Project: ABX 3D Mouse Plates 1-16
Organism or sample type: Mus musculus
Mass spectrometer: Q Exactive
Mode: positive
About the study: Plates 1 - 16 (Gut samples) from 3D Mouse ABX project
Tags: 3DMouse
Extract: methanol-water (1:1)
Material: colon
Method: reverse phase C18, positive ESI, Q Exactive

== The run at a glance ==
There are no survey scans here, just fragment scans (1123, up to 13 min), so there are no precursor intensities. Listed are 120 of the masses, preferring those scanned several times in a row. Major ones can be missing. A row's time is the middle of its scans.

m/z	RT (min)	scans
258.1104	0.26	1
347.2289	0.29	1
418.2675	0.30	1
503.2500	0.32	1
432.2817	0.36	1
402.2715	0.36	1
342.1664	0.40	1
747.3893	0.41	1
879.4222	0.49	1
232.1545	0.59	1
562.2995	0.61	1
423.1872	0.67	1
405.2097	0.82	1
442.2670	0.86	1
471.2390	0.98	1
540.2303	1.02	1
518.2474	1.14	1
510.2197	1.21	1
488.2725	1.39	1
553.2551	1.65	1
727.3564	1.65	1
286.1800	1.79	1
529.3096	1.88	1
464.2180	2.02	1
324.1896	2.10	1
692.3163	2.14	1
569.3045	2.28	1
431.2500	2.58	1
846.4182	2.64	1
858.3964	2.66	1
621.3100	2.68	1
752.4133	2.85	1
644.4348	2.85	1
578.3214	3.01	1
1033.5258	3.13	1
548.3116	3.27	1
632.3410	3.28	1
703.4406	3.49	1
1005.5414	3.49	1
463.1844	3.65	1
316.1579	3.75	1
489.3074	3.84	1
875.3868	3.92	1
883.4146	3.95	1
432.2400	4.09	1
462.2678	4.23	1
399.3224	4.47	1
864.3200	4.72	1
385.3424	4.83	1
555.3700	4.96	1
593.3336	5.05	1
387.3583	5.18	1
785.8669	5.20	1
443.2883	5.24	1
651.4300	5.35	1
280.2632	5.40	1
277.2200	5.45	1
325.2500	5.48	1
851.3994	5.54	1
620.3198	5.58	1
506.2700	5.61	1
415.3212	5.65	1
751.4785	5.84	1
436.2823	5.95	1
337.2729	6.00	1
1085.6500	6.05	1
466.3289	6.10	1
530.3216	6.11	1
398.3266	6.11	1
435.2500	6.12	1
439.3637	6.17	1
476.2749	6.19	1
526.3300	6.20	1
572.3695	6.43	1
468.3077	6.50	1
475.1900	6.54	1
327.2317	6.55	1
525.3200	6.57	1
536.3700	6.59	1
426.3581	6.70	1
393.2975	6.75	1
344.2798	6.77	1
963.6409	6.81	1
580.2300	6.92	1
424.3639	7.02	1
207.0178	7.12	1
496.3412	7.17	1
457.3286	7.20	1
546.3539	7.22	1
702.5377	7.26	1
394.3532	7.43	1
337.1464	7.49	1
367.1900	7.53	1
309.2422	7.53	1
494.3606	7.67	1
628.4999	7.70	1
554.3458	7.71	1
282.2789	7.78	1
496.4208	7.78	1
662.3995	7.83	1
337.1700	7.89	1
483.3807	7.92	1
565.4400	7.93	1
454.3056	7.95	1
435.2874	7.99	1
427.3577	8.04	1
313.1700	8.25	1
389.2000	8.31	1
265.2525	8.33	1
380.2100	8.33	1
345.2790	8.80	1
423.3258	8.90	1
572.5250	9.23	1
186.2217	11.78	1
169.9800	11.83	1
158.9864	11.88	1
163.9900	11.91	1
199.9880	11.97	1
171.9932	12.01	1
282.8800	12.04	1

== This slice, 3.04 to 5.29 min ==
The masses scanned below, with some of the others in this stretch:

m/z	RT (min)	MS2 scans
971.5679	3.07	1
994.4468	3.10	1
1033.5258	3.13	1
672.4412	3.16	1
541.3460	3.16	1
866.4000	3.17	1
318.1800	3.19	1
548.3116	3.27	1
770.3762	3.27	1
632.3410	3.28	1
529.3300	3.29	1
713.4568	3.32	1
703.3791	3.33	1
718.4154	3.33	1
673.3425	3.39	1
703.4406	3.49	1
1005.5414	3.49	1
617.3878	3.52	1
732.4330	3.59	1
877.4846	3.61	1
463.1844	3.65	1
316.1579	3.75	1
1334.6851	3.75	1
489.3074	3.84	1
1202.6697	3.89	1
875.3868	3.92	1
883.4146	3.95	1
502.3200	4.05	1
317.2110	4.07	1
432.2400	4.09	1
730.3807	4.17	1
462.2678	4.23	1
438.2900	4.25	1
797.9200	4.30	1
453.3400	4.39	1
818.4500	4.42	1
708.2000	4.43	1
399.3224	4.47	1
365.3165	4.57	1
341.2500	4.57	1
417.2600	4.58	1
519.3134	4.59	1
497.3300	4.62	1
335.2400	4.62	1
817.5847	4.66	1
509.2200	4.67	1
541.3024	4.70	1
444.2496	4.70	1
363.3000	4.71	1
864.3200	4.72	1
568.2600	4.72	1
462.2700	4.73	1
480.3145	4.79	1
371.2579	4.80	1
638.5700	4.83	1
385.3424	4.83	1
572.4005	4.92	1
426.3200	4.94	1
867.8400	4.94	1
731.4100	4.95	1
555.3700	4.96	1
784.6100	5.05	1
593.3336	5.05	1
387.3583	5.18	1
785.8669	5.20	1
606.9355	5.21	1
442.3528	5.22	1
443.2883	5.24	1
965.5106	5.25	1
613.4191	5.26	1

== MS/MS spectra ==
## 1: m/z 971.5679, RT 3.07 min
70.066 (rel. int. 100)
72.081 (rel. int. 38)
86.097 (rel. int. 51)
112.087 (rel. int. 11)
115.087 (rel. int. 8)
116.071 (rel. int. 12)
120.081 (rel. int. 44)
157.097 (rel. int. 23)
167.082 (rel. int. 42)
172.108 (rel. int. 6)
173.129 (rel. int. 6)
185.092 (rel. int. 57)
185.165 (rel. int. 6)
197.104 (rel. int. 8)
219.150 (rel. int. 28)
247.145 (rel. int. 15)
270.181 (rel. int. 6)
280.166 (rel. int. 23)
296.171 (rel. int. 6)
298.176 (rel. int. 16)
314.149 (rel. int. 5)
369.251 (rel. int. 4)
Best ion formula, uncertain: C46H75N12O11+.
Fragment ions: 70.066 C4H8N+; 72.081 C4H10N+; 86.097 C5H12N+; 112.087 C5H10N3+; 115.087 C5H11N2O+; 116.071 C5H10NO2+; 120.081 C8H10N+; 157.097 C7H13N2O2+; 167.082 C8H11N2O2+; 172.108 C7H14N3O2+; 173.129 C8H17N2O2+; 185.092 C8H13N2O3+; 185.165 C10H21N2O+; 197.104 C8H13N4O2+; 219.150 C13H19N2O+; 247.145 C14H19N2O2+; 270.181 C13H24N3O3+; 280.166 C14H22N3O3+; 298.176 C14H24N3O4+

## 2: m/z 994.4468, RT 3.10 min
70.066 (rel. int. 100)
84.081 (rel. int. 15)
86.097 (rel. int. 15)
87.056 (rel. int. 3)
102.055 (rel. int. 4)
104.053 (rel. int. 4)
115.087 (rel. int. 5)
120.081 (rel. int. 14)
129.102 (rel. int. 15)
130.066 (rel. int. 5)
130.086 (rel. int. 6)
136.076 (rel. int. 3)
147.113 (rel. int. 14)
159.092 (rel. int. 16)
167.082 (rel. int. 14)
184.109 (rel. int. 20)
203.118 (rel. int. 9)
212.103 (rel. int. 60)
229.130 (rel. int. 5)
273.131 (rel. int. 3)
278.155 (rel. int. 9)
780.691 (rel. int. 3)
Low-mass fragments fit 167.082 C8H11N2O2+, 159.092 C10H11N2+, 147.113 C6H15N2O2+, 130.086 C6H12NO2+, 130.066 C9H8N+, 129.102 C6H13N2O+, 120.081 C8H10N+, 115.087 C5H11N2O+, 86.097 C5H12N+, 84.081 C5H10N+, 70.066 C4H8N+.

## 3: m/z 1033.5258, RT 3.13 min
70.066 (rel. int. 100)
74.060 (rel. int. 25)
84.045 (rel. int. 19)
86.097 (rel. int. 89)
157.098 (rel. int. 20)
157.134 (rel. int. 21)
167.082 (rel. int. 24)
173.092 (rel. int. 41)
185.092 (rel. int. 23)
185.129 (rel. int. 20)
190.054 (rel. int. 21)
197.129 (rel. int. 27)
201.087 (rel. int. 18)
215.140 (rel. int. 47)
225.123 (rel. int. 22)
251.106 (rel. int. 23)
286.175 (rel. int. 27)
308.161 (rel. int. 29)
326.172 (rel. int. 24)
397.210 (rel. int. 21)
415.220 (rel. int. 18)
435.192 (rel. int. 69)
Low-mass fragments fit 173.092 C7H13N2O3+, 167.082 C8H11N2O2+, 157.134 C8H17N2O+, 157.098 C7H13N2O2+, 86.097 C5H12N+, 84.045 C4H6NO+, 74.060 C3H8NO+, 70.066 C4H8N+.

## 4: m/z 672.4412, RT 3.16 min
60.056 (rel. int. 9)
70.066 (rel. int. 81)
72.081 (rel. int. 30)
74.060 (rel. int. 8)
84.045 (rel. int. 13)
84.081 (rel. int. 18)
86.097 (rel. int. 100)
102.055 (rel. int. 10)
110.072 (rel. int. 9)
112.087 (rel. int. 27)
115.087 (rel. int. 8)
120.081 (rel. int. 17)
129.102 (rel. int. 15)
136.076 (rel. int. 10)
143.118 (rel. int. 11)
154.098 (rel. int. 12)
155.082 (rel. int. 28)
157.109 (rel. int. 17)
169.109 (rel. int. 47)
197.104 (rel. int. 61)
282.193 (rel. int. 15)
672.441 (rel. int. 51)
Likely formula C30H57N9O8 ([M+H]+, ion C30H58N9O8+).
Fragment ions: 70.066 C4H8N+; 72.081 C4H10N+; 74.060 C3H8NO+; 84.045 C4H6NO+; 84.081 C5H10N+; 86.097 C5H12N+; 102.055 C4H8NO2+; 110.072 C5H8N3+; 112.087 C5H10N3+; 115.087 C5H11N2O+; 120.081 C8H10N+; 129.102 C6H13N2O+; 136.076 C8H10NO+; 143.118 C7H15N2O+; 154.098 C7H12N3O+; 155.082 C7H11N2O2+; 157.109 C6H13N4O+; 169.109 C7H13N4O+; 197.104 C8H13N4O2+; 672.441 C30H58N9O8+ (precursor)

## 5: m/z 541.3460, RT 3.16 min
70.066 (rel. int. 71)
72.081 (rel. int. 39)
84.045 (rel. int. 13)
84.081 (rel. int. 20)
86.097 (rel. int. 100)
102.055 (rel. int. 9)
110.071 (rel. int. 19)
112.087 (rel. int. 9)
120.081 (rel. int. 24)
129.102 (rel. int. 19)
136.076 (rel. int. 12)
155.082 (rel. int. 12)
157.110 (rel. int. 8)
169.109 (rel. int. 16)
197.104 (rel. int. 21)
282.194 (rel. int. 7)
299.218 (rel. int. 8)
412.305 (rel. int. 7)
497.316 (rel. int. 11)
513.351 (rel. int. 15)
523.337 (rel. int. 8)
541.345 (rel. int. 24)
Best ion formula, uncertain: C24H45N8O6+. This ion alone may not settle the call.
Fragment ions: 70.066 C4H8N+; 72.081 C4H10N+; 84.045 C4H6NO+; 84.081 C5H10N+; 86.097 C5H12N+; 102.055 C4H8NO2+; 110.071 C5H8N3+; 112.087 C5H10N3+; 120.081 C8H10N+; 129.102 C6H13N2O+; 136.076 C8H10NO+; 155.082 C7H11N2O2+; 169.109 C7H13N4O+; 197.104 C8H13N4O2+; 299.218 C13H27N6O2+; 513.351 C23H45N8O5+; 523.337 C24H43N8O5+; 541.345 C24H45N8O6+ (precursor)

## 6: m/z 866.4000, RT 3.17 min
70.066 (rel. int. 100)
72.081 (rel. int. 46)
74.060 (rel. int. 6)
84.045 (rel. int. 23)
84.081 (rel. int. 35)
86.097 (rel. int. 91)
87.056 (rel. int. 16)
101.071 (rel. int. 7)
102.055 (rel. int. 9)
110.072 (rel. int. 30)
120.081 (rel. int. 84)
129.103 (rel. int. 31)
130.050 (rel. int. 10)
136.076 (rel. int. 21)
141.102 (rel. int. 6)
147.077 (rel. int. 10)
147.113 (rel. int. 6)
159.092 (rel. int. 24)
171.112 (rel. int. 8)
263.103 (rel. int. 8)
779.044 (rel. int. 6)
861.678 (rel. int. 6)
Low-mass fragments fit 159.092 C10H11N2+, 147.113 C6H15N2O2+, 147.077 C5H11N2O3+, 136.076 C8H10NO+, 130.050 C5H8NO3+, 129.103 C6H13N2O+, 120.081 C8H10N+, 110.072 C5H8N3+, 102.055 C4H8NO2+, 101.071 C4H9N2O+, 87.056 C3H7N2O+, 86.097 C5H12N+, 84.081 C5H10N+, 84.045 C4H6NO+, 74.060 C3H8NO+, 72.081 C4H10N+, 70.066 C4H8N+.

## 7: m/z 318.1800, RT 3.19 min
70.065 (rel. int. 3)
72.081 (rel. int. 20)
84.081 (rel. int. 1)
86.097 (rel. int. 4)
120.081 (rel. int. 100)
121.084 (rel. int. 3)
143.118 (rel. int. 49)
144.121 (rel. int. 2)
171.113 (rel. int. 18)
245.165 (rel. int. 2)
Low-mass fragments fit 171.113 C8H15N2O2+, 143.118 C7H15N2O+, 120.081 C8H10N+, 72.081 C4H10N+. Ranked ion formulas (unconfirmed): C17H24N3O3+ 0.23.

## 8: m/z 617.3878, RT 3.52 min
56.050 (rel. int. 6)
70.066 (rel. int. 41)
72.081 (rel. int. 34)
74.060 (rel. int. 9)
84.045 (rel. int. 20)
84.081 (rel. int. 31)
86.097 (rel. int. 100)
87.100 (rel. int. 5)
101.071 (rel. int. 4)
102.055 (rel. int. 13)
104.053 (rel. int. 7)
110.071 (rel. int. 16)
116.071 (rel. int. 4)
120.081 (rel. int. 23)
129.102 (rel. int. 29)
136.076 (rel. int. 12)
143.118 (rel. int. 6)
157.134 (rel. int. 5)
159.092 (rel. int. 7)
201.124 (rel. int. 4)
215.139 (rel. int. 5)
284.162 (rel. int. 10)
Low-mass fragments fit 159.092 C10H11N2+, 143.118 C7H15N2O+, 136.076 C8H10NO+, 129.102 C6H13N2O+, 120.081 C8H10N+, 110.071 C5H8N3+, 102.055 C4H8NO2+, 86.097 C5H12N+, 84.081 C5H10N+, 84.045 C4H6NO+, 74.060 C3H8NO+, 72.081 C4H10N+, 70.066 C4H8N+, 56.050 C3H6N+. Ranked ion formulas (unconfirmed): C28H53N6O9+ 0.30.

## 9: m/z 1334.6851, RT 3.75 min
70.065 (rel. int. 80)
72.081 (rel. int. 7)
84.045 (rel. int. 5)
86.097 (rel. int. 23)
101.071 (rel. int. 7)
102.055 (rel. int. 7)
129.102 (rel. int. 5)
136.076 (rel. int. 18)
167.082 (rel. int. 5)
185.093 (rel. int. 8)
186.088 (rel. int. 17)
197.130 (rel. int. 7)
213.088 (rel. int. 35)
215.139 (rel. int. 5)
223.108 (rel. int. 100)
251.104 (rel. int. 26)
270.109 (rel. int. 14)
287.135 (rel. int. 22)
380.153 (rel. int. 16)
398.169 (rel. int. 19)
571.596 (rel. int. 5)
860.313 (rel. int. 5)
Low-mass fragments fit 167.082 C8H11N2O2+, 136.076 C8H10NO+, 102.055 C4H8NO2+, 101.071 C4H9N2O+, 86.097 C5H12N+, 72.081 C4H10N+, 70.065 C4H8N+.

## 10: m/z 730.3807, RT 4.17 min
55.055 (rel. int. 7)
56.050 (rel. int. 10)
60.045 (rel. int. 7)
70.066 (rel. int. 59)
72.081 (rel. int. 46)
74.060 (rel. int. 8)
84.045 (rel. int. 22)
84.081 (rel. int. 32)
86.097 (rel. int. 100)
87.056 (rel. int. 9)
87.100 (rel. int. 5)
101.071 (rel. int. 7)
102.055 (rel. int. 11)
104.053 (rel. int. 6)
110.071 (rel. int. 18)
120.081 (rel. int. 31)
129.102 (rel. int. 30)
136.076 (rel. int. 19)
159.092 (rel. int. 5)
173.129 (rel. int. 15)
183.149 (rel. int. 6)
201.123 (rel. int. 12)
Low-mass fragments fit 173.129 C8H17N2O2+, 159.092 C10H11N2+, 136.076 C8H10NO+, 129.102 C6H13N2O+, 120.081 C8H10N+, 110.071 C5H8N3+, 102.055 C4H8NO2+, 101.071 C4H9N2O+, 87.056 C3H7N2O+, 86.097 C5H12N+, 84.081 C5H10N+, 84.045 C4H6NO+, 74.060 C3H8NO+, 72.081 C4H10N+, 70.066 C4H8N+, 60.045 C2H6NO+, 56.050 C3H6N+, 55.055 C4H7+.

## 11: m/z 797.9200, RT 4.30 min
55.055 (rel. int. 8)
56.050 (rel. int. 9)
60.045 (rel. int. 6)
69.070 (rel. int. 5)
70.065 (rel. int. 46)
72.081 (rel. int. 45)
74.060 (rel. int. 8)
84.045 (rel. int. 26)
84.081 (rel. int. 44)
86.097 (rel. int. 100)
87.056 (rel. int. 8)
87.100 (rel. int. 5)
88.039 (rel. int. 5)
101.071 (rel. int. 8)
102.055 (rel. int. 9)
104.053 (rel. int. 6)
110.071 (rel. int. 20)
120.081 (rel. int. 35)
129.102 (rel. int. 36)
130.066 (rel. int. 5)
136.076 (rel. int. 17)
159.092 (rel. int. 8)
Low-mass fragments fit 159.092 C10H11N2+, 136.076 C8H10NO+, 129.102 C6H13N2O+, 120.081 C8H10N+, 110.071 C5H8N3+, 102.055 C4H8NO2+, 101.071 C4H9N2O+, 87.056 C3H7N2O+, 86.097 C5H12N+, 84.081 C5H10N+, 84.045 C4H6NO+, 74.060 C3H8NO+, 72.081 C4H10N+, 70.065 C4H8N+, 69.070 C5H9+, 60.045 C2H6NO+, 56.050 C3H6N+, 55.055 C4H7+.

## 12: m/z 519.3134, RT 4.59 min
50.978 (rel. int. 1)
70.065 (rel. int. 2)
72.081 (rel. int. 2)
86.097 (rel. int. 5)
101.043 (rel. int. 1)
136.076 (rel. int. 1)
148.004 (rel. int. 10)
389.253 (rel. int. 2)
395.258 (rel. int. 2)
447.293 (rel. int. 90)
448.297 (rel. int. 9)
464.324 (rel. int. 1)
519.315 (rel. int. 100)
[M+Na]+ of C24H48O10; best candidate, uncertain: CCCCCCCOCCOCCOCCOCCOCCOCCOCCOCCC(=O)O.
Fragment ions: 447.293 C21H44NaO8+; 519.315 C24H48NaO10+ (precursor)
Chance of each structure for C24H48O10 [M+Na]+: CCCCCCCOCCOCCOCCOCCOCCOCCOCCOCCC(=O)O (0.63); something else (0.37)

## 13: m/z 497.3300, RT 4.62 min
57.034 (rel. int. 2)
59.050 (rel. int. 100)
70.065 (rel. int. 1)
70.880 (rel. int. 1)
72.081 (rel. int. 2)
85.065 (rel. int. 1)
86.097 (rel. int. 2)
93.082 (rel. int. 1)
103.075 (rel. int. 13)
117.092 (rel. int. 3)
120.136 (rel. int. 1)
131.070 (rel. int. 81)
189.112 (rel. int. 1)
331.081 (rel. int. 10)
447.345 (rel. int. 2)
Comes out with scan 12, and the two masses fit one molecule, C24H48O10, as [M+Na]+ there and [M+H]+ here. The ion is then C24H49O10+.
Fragment ions: 59.050 C3H7O+; 103.075 C5H11O2+; 131.070 C6H11O3+
Chance of each structure for C24H48O10 [M+H]+: CC(O)COC(C)COC(C)COC(C)COC(C)COC(C)COC(C)COC(C)C(=O)O (in silico) (0.18); CC(O)COC(C)COC(C)COC(C)C(=O)OC(C)COC(C)COC(C)COC(C)CO (0.05); CC(O)COC(C)COC(C)COC(C)COC(C)COC(C)COC(C)COCCC(=O)O (0.04); something else (0.73)

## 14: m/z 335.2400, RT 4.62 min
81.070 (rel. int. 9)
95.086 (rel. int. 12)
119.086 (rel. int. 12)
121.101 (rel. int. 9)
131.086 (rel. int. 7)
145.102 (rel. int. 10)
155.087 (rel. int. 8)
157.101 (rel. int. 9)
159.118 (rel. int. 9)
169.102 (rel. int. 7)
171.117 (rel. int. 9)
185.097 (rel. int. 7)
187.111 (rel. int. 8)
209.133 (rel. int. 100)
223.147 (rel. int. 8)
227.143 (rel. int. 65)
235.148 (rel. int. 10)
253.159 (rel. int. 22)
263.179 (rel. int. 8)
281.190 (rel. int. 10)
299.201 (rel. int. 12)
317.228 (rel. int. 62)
Low-mass fragments fit 145.102 C11H13+, 131.086 C10H11+, 121.101 C9H13+, 119.086 C9H11+, 95.086 C7H11+, 81.070 C6H9+.

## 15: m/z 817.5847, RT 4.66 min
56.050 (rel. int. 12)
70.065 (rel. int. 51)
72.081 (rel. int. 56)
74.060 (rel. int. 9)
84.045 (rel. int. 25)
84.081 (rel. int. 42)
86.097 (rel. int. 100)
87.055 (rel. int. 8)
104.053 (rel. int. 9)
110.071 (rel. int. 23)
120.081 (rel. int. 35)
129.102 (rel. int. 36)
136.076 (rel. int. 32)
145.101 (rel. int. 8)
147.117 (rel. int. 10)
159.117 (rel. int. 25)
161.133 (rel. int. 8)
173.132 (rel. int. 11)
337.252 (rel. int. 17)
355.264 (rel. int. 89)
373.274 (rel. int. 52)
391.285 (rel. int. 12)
Low-mass fragments fit 173.132 C13H17+, 161.133 C12H17+, 159.117 C12H15+, 147.117 C11H15+, 145.101 C11H13+, 136.076 C8H10NO+, 129.102 C6H13N2O+, 120.081 C8H10N+, 110.071 C5H8N3+, 87.055 C3H7N2O+, 86.097 C5H12N+, 84.081 C5H10N+, 84.045 C4H6NO+, 74.060 C3H8NO+, 72.081 C4H10N+, 70.065 C4H8N+, 56.050 C3H6N+.

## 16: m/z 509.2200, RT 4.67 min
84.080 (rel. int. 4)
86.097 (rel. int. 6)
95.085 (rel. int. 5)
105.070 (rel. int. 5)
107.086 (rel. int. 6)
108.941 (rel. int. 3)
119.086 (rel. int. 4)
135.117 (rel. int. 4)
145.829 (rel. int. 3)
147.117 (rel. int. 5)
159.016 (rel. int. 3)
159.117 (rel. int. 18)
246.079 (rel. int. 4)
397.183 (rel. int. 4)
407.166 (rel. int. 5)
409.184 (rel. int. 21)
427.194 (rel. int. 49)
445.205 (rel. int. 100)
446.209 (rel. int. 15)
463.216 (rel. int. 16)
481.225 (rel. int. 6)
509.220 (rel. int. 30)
Losses from the precursor: CH2O2 to 463.216, CH2O2 + H2O to 445.205. Low-mass fragments fit 159.117 C12H15+, 107.086 C8H11+, 95.085 C7H11+, 86.097 C5H12N+.

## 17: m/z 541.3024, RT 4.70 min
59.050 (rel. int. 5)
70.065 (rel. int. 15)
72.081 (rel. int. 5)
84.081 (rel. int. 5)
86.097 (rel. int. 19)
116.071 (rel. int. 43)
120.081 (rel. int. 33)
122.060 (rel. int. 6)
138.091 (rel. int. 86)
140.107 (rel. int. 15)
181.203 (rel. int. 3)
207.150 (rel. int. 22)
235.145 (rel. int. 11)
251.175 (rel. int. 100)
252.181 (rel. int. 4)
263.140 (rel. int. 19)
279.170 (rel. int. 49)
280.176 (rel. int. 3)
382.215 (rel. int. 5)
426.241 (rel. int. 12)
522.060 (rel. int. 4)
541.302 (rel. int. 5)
Likely formula C29H40N4O6 ([M+H]+, ion C29H41N4O6+).
Fragment ions: 59.050 C3H7O+; 70.065 C4H8N+; 72.081 C4H10N+; 84.081 C5H10N+; 86.097 C5H12N+; 116.071 C5H10NO2+; 120.081 C8H10N+; 122.060 C7H8NO+; 138.091 C8H12NO+; 140.107 C8H14NO+; 207.150 C12H19N2O+; 235.145 C13H19N2O2+; 251.175 C14H23N2O2+; 263.140 C14H19N2O3+; 279.170 C15H23N2O3+; 541.302 C29H41N4O6+ (precursor)

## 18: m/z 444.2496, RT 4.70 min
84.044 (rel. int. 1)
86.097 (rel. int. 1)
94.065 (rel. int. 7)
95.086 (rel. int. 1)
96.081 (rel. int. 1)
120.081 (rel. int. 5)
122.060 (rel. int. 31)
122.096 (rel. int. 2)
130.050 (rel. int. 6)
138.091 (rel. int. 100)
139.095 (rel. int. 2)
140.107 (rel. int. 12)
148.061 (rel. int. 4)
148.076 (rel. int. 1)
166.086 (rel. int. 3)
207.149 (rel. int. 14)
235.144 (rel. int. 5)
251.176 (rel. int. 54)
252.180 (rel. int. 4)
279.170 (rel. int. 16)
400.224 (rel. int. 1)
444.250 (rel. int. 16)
Ranked ion formulas (unconfirmed): C24H34N3O5+ 0.75. If right, neutral C24H33N3O5, [M+H]+. Under C24H34N3O5+: fragment formulas: 279.170 C15H23N2O3+, 251.176 C14H23N2O2+, 235.144 C13H19N2O2+, 207.149 C12H19N2O+, 140.107 C8H14NO+, 138.091 C8H12NO+, 130.050 C5H8NO3+, 122.060 C7H8NO+, 120.081 C8H10N+, 94.065 C6H8N+.

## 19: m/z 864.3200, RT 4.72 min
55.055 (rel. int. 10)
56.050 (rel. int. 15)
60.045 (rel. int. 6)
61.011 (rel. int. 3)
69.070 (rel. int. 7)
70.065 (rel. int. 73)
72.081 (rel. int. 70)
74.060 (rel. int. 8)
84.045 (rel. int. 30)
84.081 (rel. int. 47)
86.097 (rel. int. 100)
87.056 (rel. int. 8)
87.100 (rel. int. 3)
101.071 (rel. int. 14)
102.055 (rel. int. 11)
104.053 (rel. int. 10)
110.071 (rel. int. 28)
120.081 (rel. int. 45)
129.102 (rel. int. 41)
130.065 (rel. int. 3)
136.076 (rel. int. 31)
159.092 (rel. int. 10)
Low-mass fragments fit 159.092 C10H11N2+, 136.076 C8H10NO+, 129.102 C6H13N2O+, 120.081 C8H10N+, 110.071 C5H8N3+, 102.055 C4H8NO2+, 101.071 C4H9N2O+, 87.056 C3H7N2O+, 86.097 C5H12N+, 84.081 C5H10N+, 84.045 C4H6NO+, 74.060 C3H8NO+, 72.081 C4H10N+, 70.065 C4H8N+, 69.070 C5H9+, 60.045 C2H6NO+, 56.050 C3H6N+, 55.055 C4H7+.

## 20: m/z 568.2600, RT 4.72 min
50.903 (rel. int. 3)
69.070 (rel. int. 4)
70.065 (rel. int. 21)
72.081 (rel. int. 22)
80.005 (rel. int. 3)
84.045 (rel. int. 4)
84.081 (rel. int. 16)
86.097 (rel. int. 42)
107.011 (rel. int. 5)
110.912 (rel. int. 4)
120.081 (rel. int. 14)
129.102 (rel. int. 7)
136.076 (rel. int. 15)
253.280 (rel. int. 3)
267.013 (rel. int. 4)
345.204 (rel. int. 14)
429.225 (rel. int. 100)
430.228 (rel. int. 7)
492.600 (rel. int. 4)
Best ion formula, uncertain: C25H38N5O10+. This spectrum alone may not be enough to confirm it.
Fragment ions: 70.065 C4H8N+; 72.081 C4H10N+; 84.081 C5H10N+; 86.097 C5H12N+; 120.081 C8H10N+; 129.102 C6H13N2O+; 136.076 C8H10NO+; 345.204 C19H27N3O3+•; 429.225 C20H33N2O8+

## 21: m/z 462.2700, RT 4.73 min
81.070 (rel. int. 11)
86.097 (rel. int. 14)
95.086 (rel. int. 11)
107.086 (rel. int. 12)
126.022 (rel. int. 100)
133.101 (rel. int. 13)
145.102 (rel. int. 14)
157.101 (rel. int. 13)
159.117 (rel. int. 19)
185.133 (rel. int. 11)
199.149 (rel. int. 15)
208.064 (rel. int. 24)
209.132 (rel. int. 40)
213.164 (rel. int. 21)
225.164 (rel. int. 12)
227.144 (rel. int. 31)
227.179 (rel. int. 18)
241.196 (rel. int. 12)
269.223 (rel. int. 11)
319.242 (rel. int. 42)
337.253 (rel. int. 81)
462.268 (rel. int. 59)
Best ion formula, uncertain: C26H40NO4S+.
Fragment ions: 81.070 C6H9+; 86.097 C5H12N+; 95.086 C7H11+; 107.086 C8H11+; 126.022 C2H8NO3S+; 133.101 C10H13+; 145.102 C11H13+; 157.101 C12H13+; 159.117 C12H15+; 185.133 C14H17+; 199.149 C15H19+; 208.064 C7H14NO4S+; 209.132 C16H17+; 213.164 C16H21+; 225.164 C17H21+; 227.144 C16H19O+; 227.179 C17H23+; 241.196 C18H25+; 319.242 C24H31+; 337.253 C24H33O+; 462.268 C26H40NO4S+ (precursor)

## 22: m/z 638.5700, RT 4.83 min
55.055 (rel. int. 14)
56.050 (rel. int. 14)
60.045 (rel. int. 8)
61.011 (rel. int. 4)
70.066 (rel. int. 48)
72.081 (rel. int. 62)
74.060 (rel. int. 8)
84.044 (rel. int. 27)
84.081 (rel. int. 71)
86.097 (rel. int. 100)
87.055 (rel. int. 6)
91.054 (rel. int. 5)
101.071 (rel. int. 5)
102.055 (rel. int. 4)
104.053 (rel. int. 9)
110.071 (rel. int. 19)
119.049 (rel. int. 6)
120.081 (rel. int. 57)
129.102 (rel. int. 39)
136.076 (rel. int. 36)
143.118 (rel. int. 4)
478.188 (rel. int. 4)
Low-mass fragments fit 136.076 C8H10NO+, 129.102 C6H13N2O+, 120.081 C8H10N+, 110.071 C5H8N3+, 87.055 C3H7N2O+, 86.097 C5H12N+, 84.081 C5H10N+, 84.044 C4H6NO+, 74.060 C3H8NO+, 72.081 C4H10N+, 70.066 C4H8N+, 60.045 C2H6NO+, 56.050 C3H6N+, 55.055 C4H7+. Ranked ion formulas (unconfirmed): C39H76NO5+ 0.45.

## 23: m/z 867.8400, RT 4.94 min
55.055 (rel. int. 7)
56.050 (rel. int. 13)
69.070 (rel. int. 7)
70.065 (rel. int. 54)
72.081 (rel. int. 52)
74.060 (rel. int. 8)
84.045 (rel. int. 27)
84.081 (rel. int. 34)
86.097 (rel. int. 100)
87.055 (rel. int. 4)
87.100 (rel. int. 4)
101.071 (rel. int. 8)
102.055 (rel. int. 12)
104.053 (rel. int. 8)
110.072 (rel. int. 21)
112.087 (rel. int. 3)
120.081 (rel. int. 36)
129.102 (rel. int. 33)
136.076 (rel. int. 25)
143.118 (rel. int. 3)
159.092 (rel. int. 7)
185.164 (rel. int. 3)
Low-mass fragments fit 159.092 C10H11N2+, 136.076 C8H10NO+, 129.102 C6H13N2O+, 120.081 C8H10N+, 110.072 C5H8N3+, 102.055 C4H8NO2+, 101.071 C4H9N2O+, 86.097 C5H12N+, 84.081 C5H10N+, 84.045 C4H6NO+, 74.060 C3H8NO+, 72.081 C4H10N+, 70.065 C4H8N+, 69.070 C5H9+, 56.050 C3H6N+, 55.055 C4H7+.

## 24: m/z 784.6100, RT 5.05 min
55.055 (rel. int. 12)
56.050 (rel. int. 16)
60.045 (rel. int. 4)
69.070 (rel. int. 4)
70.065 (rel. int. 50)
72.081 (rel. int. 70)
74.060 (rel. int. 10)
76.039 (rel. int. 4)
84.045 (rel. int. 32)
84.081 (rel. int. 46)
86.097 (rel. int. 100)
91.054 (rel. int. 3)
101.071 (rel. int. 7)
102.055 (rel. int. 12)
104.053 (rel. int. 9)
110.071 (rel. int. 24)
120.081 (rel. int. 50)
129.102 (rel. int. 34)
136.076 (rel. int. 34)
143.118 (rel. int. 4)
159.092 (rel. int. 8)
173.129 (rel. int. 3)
Low-mass fragments fit 159.092 C10H11N2+, 136.076 C8H10NO+, 129.102 C6H13N2O+, 120.081 C8H10N+, 110.071 C5H8N3+, 102.055 C4H8NO2+, 101.071 C4H9N2O+, 86.097 C5H12N+, 84.081 C5H10N+, 84.045 C4H6NO+, 74.060 C3H8NO+, 72.081 C4H10N+, 70.065 C4H8N+, 56.050 C3H6N+, 55.055 C4H7+.

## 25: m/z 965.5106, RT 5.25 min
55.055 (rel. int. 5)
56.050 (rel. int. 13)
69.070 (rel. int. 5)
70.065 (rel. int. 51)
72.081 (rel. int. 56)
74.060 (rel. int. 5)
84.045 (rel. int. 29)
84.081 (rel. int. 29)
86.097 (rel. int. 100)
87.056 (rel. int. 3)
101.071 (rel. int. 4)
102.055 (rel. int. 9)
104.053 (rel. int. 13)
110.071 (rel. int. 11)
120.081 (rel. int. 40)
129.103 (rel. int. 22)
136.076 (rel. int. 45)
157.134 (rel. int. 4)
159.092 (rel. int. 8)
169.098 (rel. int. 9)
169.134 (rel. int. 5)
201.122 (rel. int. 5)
Low-mass fragments fit 169.098 C8H13N2O2+, 159.092 C10H11N2+, 136.076 C8H10NO+, 129.103 C6H13N2O+, 120.081 C8H10N+, 110.071 C5H8N3+, 102.055 C4H8NO2+, 86.097 C5H12N+, 84.081 C5H10N+, 84.045 C4H6NO+, 72.081 C4H10N+, 70.065 C4H8N+, 56.050 C3H6N+, 55.055 C4H7+.

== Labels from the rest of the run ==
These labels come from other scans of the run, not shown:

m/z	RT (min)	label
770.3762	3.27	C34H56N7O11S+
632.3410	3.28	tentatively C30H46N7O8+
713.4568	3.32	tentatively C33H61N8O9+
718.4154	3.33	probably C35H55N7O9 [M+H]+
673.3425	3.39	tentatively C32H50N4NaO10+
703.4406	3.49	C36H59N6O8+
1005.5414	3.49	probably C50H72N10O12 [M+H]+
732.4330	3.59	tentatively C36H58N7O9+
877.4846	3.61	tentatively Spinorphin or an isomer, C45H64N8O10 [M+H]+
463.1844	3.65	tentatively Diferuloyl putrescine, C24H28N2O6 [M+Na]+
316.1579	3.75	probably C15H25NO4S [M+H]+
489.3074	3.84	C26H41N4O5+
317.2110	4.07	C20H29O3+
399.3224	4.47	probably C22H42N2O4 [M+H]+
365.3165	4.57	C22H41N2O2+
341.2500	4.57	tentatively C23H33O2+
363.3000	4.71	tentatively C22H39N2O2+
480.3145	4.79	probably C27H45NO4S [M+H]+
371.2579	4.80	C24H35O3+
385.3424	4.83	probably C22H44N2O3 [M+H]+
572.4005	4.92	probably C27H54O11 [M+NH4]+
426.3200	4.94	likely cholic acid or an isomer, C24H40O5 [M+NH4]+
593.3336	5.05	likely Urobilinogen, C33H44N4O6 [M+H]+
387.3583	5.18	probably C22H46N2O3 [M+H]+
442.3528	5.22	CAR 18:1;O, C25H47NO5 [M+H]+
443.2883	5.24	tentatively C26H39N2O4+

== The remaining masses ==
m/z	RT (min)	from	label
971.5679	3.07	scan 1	tentatively C46H75N12O11+
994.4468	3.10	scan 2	unlabelled
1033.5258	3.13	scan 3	unlabelled
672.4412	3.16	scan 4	probably C30H57N9O8 [M+H]+
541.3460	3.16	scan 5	tentatively C24H45N8O6+
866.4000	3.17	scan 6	unlabelled
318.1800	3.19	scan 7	unlabelled
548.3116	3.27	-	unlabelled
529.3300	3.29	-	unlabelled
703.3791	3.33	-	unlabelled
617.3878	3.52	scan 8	unlabelled
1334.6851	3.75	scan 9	unlabelled
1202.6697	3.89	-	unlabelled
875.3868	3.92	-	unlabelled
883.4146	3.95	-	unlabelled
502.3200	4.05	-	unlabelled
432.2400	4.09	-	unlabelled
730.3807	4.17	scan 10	unlabelled
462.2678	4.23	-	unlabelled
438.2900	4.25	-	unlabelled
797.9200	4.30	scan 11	unlabelled
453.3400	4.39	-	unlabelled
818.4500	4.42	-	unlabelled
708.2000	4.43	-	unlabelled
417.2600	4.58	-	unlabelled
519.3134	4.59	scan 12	tentatively CCCCCCCOCCOCCOCCOCCOCCOCCOCCOCCC(=O)O, C24H48O10 [M+Na]+, usually a lab contaminant
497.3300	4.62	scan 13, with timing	probably [M+H]+ of the molecule that gives 519.3134 (tentatively CCCCCCCOCCOCCOCCOCCOCCOCCOCCOCCC(=O)O), usually a lab contaminant
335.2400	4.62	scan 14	unlabelled
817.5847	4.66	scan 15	unlabelled
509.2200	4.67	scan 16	unlabelled
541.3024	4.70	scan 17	probably C29H40N4O6 [M+H]+
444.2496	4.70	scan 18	unlabelled
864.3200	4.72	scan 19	unlabelled
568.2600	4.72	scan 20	tentatively C25H38N5O10+
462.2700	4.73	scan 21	tentatively C26H40NO4S+
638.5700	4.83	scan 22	unlabelled
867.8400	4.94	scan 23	unlabelled
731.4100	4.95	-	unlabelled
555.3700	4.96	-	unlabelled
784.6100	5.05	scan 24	unlabelled
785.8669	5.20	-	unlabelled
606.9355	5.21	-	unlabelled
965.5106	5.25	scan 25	unlabelled
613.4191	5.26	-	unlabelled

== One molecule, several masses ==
- At 4.59 min, 2 masses probably come from one molecule, tentatively CCCCCCCOCCOCCOCCOCCOCCOCCOCCOCCC(=O)O (C24H48O10), usually a lab contaminant: 519.3134 [M+Na]+ and 497.3300 [M+H]+.